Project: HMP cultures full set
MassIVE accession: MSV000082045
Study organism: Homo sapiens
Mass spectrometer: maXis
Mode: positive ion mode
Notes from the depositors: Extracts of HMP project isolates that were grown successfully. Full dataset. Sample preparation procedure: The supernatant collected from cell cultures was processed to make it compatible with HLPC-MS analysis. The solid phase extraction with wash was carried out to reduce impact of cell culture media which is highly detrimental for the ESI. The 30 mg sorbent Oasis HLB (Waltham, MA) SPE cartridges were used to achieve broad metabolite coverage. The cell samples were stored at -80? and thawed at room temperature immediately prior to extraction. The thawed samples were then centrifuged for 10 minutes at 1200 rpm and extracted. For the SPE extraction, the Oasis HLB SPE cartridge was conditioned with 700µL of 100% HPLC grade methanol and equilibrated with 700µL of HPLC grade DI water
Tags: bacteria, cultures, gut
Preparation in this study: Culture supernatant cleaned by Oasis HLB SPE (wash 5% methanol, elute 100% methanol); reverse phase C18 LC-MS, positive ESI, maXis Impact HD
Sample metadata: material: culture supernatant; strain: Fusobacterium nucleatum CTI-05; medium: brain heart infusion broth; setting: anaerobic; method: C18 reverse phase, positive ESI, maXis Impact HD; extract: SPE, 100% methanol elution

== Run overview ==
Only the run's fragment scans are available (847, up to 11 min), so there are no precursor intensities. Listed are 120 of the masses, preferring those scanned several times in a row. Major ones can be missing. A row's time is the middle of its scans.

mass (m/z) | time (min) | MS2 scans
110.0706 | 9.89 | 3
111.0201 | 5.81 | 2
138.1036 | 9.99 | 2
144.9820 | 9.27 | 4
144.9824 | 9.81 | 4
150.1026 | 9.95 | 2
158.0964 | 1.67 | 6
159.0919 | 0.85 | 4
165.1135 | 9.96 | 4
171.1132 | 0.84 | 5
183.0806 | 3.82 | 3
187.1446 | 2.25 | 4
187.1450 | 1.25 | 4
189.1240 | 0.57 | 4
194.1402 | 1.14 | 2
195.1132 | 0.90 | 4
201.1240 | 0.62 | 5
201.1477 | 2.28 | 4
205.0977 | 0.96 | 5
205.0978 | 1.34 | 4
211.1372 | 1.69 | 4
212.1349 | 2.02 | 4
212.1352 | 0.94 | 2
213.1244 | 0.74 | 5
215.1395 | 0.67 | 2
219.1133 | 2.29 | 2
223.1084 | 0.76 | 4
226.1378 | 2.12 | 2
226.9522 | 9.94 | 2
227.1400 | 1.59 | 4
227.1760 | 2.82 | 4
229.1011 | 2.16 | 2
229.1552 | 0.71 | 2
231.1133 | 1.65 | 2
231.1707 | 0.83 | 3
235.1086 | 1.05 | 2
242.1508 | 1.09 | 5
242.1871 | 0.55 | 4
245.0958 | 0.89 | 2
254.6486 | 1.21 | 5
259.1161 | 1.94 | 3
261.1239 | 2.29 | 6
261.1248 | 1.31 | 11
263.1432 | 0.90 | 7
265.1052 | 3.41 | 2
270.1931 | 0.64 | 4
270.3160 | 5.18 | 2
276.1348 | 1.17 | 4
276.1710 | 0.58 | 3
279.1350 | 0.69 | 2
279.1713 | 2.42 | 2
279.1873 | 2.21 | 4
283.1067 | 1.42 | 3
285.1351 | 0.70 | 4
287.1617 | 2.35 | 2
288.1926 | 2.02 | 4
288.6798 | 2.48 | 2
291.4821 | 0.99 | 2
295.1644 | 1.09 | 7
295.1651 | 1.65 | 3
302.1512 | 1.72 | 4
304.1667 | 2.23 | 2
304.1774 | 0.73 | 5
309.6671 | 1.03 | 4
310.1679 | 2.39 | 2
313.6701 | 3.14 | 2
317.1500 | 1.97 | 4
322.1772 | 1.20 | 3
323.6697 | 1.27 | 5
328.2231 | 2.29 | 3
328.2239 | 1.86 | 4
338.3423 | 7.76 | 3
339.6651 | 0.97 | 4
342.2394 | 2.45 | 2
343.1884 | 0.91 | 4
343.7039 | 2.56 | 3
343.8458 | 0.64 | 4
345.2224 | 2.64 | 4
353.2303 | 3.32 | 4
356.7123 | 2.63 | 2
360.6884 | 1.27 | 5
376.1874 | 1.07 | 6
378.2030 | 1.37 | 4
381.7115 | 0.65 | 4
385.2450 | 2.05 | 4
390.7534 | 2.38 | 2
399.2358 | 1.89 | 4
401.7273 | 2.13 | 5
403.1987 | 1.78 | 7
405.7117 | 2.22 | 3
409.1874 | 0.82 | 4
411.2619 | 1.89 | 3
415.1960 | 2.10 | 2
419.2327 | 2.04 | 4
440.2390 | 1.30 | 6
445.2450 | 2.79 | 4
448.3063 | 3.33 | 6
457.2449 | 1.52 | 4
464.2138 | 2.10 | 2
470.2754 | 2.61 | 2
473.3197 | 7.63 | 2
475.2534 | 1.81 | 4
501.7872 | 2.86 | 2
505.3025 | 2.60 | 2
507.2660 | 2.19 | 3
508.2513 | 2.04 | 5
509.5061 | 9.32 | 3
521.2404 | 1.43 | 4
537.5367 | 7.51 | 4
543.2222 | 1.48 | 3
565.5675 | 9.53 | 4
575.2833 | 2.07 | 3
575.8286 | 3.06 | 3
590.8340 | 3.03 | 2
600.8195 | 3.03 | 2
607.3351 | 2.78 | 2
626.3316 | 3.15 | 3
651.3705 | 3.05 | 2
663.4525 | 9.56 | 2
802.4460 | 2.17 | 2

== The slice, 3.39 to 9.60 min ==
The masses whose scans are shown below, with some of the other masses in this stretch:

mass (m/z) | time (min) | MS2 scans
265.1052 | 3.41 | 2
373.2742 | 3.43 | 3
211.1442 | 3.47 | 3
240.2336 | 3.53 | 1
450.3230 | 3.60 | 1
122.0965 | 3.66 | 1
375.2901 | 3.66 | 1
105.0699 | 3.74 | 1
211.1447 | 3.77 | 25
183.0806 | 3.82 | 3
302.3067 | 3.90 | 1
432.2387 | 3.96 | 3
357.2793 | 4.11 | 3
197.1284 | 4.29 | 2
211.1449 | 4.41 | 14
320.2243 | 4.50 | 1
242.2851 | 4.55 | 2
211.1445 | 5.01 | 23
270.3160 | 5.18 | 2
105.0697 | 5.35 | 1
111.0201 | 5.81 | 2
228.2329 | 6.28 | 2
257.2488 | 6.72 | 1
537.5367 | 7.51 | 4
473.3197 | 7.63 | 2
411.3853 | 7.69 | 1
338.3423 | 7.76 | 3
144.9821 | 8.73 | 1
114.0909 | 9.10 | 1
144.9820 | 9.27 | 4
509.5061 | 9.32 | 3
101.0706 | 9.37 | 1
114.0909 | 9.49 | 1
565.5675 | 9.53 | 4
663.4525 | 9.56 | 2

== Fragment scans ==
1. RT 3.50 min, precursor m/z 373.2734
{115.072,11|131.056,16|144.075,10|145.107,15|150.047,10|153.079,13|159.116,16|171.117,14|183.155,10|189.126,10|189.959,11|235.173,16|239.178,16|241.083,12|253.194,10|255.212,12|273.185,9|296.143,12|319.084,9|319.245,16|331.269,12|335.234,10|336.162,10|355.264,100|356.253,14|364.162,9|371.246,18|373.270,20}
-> Best ion formula, uncertain: C24H37O3+.
Assigned peaks: 159.116: C12H15+; 171.117: C13H15+; 189.126: C13H17O+; 239.178: C18H23+; 253.194: C19H25+; 255.212: C19H27+; 273.185: C18H25O2+; 355.264: C24H35O2+; 373.270: precursor

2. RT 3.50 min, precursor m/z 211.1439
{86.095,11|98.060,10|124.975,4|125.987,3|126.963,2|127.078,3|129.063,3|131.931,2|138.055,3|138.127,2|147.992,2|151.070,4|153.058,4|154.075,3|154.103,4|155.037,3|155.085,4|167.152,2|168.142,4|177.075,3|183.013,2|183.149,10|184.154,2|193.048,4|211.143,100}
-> The ion is C11H19N2O2+.

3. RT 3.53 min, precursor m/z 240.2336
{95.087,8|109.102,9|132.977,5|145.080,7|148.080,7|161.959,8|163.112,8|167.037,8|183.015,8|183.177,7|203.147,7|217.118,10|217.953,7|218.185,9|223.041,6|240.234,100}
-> Best ion formula, uncertain: C15H30NO+. A better scan would help confirm this.

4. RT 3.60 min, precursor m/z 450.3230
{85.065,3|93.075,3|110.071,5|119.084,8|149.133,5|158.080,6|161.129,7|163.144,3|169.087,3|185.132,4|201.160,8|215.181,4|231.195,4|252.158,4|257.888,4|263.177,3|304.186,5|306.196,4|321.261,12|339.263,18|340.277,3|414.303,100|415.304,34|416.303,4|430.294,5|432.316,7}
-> Likely formula C26H43NO5 ([M+H]+, ion C26H44NO5+). Class: Steroids and steroid derivatives. A better scan would help confirm this.
Candidates for C26H43NO5 [M+H]+, with the chance of each: glycodeoxycholic acid, CC(CCC(=O)NCC(=O)O)C1CCC2C3CCC4CC(O)CCC4(C)C3CC(O)C12C: 23%; Glycohyodeoxycholic acid, CC(CCC(=O)NCC(=O)O)C1CCC2C3CC(O)C4CC(O)CCC4(C)C3CCC12C: 3%; not listed: 74%
Assigned peaks: 149.133: C11H17+; 158.080: C7H12NO3+; 185.132: C14H17+; 231.195: C13H27O3+; 321.261: C17H37O5+; 414.303: C26H40NO3+

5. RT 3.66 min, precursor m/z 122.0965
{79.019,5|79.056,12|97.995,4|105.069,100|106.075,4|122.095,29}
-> The ion is C8H12N+. Class: Benzene and substituted derivatives.
Assigned peaks: 105.069: C8H9+; 122.095: precursor

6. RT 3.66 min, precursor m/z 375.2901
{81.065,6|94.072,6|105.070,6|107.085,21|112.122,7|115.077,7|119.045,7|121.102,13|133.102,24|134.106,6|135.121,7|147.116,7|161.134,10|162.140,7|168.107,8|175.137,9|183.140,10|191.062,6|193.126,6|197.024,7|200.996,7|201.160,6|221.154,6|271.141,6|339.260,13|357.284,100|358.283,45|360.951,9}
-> The ion is C24H39O3+.

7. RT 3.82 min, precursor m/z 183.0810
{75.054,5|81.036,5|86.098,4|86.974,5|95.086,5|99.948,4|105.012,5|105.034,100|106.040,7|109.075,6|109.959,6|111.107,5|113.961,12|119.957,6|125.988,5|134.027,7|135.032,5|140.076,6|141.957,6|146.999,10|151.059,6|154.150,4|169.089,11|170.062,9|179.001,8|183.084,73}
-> Precursor loses C6H6 to 105.034. Tentative formulas, best first: C13H11O+, score 0.13. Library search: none.

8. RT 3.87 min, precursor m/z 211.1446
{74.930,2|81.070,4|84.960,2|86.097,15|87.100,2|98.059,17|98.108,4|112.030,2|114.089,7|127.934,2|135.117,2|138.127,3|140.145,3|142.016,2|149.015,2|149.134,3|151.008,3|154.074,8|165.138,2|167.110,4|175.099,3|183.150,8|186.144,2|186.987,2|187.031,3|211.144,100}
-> The ion is C11H19N2O2+.

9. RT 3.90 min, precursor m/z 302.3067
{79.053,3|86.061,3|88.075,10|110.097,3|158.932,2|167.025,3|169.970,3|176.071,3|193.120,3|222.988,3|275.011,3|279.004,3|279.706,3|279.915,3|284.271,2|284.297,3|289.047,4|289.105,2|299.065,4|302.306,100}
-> Best ion formula, uncertain: C18H40NO2+.

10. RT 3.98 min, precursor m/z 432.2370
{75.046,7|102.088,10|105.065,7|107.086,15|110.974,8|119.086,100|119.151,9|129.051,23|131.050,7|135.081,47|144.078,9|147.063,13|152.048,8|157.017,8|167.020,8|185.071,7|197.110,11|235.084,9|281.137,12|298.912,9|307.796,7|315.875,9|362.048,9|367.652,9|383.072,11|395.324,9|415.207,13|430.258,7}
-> The ion is C24H34NO6+. A better scan would help confirm this.
Assigned peaks: 107.086: C8H11+; 119.086: C9H11+; 131.050: C9H7O+; 135.081: C9H11O+; 152.048: C11H6N+; 281.137: C15H21O5+

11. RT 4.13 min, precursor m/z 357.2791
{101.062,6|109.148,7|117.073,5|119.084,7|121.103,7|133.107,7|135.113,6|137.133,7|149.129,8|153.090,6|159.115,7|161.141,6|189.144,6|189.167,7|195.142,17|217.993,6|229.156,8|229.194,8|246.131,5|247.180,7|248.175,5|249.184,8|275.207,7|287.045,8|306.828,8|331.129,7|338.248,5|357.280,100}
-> Best ion formula, uncertain: C24H37O2+.

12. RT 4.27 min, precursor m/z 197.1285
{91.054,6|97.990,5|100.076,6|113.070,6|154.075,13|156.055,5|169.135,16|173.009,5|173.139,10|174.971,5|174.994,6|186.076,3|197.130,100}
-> Likely formula C10H16N2O2 ([M+H]+, ion C10H17N2O2+).

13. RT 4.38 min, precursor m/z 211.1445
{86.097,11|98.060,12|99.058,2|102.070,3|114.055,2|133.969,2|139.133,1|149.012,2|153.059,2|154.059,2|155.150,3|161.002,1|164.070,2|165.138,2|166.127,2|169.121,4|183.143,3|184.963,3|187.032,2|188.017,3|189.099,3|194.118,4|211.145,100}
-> Likely formula C11H18N2O2 ([M+H]+, ion C11H19N2O2+).

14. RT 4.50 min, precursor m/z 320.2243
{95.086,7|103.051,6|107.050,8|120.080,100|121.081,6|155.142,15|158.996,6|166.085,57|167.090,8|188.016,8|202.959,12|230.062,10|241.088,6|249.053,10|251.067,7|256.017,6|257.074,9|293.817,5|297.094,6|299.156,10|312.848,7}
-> Tentatively Phe-C10:0, CCCCCCCCCC(=O)NC(Cc1ccccc1)C(=O)O or a related isomer (C19H29NO3, [M+H]+). Class: Carboxylic acids and derivatives. A better scan would help confirm this.
Candidates for C19H29NO3 [M+H]+, with the chance of each: Phe-C10:0, CCCCCCCCCC(=O)NC(Cc1ccccc1)C(=O)O: 38%; 2-(3,7-dimethyloctanoylamino)-3-phenylpropanoic acid, CC(C)CCCC(C)CC(=O)NC(Cc1ccccc1)C(=O)O: 11%; not listed: 51%
Assigned peaks: 95.086: C7H11+; 107.050: C7H7O+; 155.142: C10H19O+

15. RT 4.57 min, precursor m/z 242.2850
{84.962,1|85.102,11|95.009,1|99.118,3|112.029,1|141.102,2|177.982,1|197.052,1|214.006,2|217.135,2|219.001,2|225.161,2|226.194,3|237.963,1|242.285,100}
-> The ion is C16H36N+.

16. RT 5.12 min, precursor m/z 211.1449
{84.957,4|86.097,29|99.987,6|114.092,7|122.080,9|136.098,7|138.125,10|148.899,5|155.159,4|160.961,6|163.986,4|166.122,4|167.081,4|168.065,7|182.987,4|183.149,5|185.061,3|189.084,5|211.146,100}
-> Precursor loses CO to 183.149. Fragments with one fitting formula: 114.092 C6H12NO+, 86.097 C5H12N+. No formula scored well. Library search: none.

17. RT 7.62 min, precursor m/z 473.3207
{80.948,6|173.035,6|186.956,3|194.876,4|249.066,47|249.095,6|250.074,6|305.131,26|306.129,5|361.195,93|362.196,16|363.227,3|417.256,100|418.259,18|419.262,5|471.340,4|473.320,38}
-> Likely formula C29H45O3P ([M+H]+, ion C29H46O3P+). Class: Benzene and substituted derivatives.
Candidates for C29H45O3P [M+H]+, with the chance of each: CC(C)(C)c1ccc(OP(C)(=O)Oc2ccc(C(C)(C)C)cc2C(C)(C)C)c(C(C)(C)C)c1: 25%; bis(2,4-ditert-butylphenyl) methyl phosphite, COP(Oc1ccc(C(C)(C)C)cc1C(C)(C)C)Oc1ccc(C(C)(C)C)cc1C(C)(C)C: 14%; Cc1cc(C(C)(C)C)c(OP(O)Oc2ccc(C(C)(C)C)cc2C(C)(C)C)c(C(C)(C)C)c1: 11%; not listed: 50%
Assigned peaks: 173.035: C7H10O3P+; 249.066: C13H14O3P+; 305.131: C17H22O3P+; 361.195: C21H30O3P+; 417.256: C25H38O3P+; 473.320: precursor

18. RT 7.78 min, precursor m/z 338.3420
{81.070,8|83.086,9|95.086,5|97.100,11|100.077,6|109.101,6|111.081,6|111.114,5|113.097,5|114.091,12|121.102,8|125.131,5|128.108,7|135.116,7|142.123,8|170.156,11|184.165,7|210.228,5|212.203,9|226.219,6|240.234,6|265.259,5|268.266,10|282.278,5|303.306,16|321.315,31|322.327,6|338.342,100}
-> Likely formula C22H43NO ([M+H]+, ion C22H44NO+). Class: Fatty Acyls.
Assigned peaks: 81.070: C6H9+; 83.086: C6H11+; 95.086: C7H11+; 97.100: C7H13+; 109.101: C8H13+; 111.081: C7H11O+; 113.097: C7H13O+; 114.091: C6H12NO+; 121.102: C9H13+; 135.116: C10H15+; 142.123: C8H16NO+; 240.234: C15H30NO+; 268.266: C17H34NO+; 282.278: C18H36NO+; 303.306: C22H39+; 321.315: C22H41O+; 338.342: precursor

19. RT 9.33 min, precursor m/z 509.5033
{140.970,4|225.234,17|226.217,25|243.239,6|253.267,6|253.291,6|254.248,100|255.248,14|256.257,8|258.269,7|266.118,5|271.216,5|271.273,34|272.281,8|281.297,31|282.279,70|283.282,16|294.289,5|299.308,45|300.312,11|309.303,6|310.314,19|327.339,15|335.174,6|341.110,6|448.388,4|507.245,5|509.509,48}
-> Likely formula C32H64N2O2 ([M+H]+, ion C32H65N2O2+). Class: Fatty Acyls.
Candidates for C32H64N2O2 [M+H]+, with the chance of each: N-[2-(tetradecanoylamino)ethyl]hexadecanamide, CCCCCCCCCCCCCCCC(=O)NCCNC(=O)CCCCCCCCCCCCC: 50%; not listed: 50%
Assigned peaks: 225.234: C14H29N2+; 226.217: C14H28NO+; 254.248: C16H32NO+; 271.273: C16H35N2O+; 281.297: C18H37N2+; 282.279: C18H36NO+; 327.339: C20H43N2O+; 509.509: precursor

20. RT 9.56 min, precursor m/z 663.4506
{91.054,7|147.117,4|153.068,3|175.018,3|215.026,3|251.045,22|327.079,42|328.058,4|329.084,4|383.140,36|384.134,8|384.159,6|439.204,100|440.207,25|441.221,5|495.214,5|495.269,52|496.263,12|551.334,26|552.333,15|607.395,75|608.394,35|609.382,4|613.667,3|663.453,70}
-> Level 3: C42H63O4P | [M+H]+ | Tris(2,4-di-tert-butylphenyl)phosphate or isomer | CC(C)(C)c1ccc(OP(=O)(Oc2ccc(C(C)(C)C)cc2C(C)(C)C)Oc2ccc(C(C)(C)C)cc2C(C)(C)C)c(C(C)(C)C)c1. Class: Organic acids and derivatives > Organic phosphoric acids and derivatives.
Assigned peaks: 383.140: C22H24O4P+; 439.204: C26H32O4P+; 495.269: C30H40O4P+; 552.333: C34H49O4P+•; 607.395: C38H56O4P+; 608.394: C38H57O4P+•; 663.453: precursor

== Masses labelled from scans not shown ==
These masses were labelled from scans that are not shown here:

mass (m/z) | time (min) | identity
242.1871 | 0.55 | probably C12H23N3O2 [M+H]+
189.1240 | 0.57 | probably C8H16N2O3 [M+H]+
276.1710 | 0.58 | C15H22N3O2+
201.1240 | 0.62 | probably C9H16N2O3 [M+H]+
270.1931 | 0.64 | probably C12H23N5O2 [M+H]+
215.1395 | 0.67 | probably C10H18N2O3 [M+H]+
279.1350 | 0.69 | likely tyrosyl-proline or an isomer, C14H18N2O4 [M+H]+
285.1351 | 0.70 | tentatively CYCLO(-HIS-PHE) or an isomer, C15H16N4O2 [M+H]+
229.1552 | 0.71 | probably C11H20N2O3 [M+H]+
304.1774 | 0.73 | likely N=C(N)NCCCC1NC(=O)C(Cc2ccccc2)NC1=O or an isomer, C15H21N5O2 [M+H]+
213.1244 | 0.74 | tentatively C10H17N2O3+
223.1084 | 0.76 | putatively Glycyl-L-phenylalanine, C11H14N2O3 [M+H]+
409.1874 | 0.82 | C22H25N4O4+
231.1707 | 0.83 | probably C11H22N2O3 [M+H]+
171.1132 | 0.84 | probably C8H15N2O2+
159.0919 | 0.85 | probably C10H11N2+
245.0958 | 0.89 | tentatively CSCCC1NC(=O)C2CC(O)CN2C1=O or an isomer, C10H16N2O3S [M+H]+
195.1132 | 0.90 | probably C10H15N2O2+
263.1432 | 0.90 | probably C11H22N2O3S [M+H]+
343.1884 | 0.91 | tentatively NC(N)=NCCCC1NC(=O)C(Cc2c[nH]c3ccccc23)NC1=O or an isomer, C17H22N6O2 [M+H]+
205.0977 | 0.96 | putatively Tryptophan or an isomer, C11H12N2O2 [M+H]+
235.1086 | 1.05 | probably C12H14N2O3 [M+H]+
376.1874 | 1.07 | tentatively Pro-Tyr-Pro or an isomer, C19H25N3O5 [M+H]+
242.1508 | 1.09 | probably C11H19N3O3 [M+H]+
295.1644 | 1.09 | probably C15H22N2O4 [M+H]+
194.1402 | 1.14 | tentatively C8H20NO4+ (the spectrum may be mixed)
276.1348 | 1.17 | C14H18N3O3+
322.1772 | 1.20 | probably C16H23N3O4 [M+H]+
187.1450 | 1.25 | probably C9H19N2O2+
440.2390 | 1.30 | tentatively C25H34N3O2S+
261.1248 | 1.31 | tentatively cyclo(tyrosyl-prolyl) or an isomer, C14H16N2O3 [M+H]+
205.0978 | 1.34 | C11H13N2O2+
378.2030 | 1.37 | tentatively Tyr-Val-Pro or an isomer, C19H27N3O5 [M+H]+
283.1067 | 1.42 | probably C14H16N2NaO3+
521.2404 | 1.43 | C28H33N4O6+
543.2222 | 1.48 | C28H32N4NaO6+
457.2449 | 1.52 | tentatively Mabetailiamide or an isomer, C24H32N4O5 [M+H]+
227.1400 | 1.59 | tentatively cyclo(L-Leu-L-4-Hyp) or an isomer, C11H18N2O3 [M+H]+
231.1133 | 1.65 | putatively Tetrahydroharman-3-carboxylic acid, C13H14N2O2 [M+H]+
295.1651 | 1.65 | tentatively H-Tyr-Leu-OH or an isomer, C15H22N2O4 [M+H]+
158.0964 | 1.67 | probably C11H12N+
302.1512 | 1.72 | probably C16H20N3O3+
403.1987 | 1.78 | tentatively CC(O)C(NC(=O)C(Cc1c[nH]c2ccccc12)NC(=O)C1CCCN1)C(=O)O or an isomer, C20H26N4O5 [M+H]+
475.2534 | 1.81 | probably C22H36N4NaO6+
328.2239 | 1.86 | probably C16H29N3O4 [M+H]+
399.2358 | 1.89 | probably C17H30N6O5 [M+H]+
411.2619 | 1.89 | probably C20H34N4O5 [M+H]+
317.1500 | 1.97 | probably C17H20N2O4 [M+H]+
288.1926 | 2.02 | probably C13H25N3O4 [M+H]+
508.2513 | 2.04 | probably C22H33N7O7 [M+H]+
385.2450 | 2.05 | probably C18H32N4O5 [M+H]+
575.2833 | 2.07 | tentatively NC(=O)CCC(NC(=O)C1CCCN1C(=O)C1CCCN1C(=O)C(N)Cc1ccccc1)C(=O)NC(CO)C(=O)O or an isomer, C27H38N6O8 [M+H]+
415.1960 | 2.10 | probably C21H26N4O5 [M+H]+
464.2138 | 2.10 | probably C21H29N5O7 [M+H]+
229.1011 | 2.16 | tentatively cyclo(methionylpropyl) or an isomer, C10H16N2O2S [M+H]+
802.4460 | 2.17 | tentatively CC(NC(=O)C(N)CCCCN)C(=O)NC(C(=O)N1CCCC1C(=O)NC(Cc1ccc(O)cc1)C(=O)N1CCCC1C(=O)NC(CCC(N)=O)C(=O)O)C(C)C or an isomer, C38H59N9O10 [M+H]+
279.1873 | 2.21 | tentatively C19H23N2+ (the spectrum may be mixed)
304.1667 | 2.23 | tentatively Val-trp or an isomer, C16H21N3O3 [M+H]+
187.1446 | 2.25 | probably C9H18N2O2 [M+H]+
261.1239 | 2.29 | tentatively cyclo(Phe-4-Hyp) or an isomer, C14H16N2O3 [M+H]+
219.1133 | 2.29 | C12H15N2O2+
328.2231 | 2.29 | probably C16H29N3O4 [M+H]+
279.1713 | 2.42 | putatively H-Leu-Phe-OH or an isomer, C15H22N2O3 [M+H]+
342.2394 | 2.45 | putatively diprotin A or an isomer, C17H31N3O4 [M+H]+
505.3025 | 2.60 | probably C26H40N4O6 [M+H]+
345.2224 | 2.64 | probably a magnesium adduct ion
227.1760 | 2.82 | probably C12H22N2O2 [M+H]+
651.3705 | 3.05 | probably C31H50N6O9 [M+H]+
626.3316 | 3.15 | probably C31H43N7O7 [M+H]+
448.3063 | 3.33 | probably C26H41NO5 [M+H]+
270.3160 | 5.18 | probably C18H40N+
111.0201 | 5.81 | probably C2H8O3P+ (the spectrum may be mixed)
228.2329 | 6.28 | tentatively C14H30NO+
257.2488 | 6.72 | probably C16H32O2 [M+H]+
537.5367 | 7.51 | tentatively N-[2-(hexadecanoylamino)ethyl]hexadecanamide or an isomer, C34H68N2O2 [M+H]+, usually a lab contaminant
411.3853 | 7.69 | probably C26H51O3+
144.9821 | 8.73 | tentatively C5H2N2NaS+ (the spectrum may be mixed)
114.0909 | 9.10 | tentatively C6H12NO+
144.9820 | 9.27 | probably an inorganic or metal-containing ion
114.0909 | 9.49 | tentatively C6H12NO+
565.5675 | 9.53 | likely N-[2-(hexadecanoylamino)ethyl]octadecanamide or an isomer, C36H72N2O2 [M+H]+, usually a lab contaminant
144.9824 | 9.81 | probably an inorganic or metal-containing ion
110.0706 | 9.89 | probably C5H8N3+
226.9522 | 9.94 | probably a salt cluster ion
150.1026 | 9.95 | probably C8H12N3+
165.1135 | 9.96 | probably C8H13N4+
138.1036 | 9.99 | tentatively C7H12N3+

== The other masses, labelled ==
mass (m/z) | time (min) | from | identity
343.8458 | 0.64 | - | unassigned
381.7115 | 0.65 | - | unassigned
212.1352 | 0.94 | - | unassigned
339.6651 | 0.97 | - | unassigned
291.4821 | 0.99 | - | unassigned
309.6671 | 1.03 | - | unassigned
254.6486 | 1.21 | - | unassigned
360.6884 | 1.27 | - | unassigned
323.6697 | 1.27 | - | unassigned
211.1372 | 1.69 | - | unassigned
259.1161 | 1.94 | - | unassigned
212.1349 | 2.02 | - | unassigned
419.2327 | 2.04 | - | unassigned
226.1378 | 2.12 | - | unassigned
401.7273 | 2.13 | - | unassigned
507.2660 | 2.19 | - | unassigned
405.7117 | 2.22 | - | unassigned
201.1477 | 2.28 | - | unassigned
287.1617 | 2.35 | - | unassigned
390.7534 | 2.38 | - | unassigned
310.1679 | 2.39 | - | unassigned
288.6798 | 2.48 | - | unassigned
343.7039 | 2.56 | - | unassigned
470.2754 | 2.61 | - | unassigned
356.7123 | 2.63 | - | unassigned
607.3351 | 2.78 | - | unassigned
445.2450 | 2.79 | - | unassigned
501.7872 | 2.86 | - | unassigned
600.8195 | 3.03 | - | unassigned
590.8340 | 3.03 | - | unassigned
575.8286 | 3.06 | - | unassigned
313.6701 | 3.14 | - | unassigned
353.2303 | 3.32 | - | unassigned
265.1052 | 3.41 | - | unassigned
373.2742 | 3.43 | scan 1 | tentatively C24H37O3+
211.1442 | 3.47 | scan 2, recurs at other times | probably C11H19N2O2+ (perhaps background, or a peak's tail)
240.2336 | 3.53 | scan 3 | tentatively C15H30NO+
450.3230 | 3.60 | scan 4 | probably C26H43NO5 [M+H]+
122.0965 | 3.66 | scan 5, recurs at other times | C8H12N+ (perhaps background, or a peak's tail)
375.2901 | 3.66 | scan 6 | probably C24H39O3+
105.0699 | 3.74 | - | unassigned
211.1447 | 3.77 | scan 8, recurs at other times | probably C11H19N2O2+ (perhaps background, or a peak's tail)
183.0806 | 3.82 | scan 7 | unassigned
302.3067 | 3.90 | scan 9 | tentatively C18H40NO2+
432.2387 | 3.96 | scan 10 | probably C24H34NO6+
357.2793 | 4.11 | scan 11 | tentatively C24H37O2+
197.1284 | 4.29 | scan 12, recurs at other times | probably C10H16N2O2 [M+H]+ (perhaps background, or a peak's tail)
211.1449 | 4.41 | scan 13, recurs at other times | probably C11H18N2O2 [M+H]+ (perhaps background, or a peak's tail)
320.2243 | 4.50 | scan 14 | tentatively Phe-C10:0 or an isomer, C19H29NO3 [M+H]+
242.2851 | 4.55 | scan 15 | probably C16H36N+
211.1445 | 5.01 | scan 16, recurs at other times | unassigned (perhaps background, or a peak's tail)
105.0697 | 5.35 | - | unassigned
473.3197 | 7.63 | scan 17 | probably C29H45O3P [M+H]+
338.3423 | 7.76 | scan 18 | probably C22H43NO [M+H]+
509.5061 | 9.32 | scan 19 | probably C32H64N2O2 [M+H]+
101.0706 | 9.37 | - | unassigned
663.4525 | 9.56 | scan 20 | tentatively Tris(2,4-di-tert-butylphenyl)phosphate or an isomer, C42H63O4P [M+H]+, usually a lab contaminant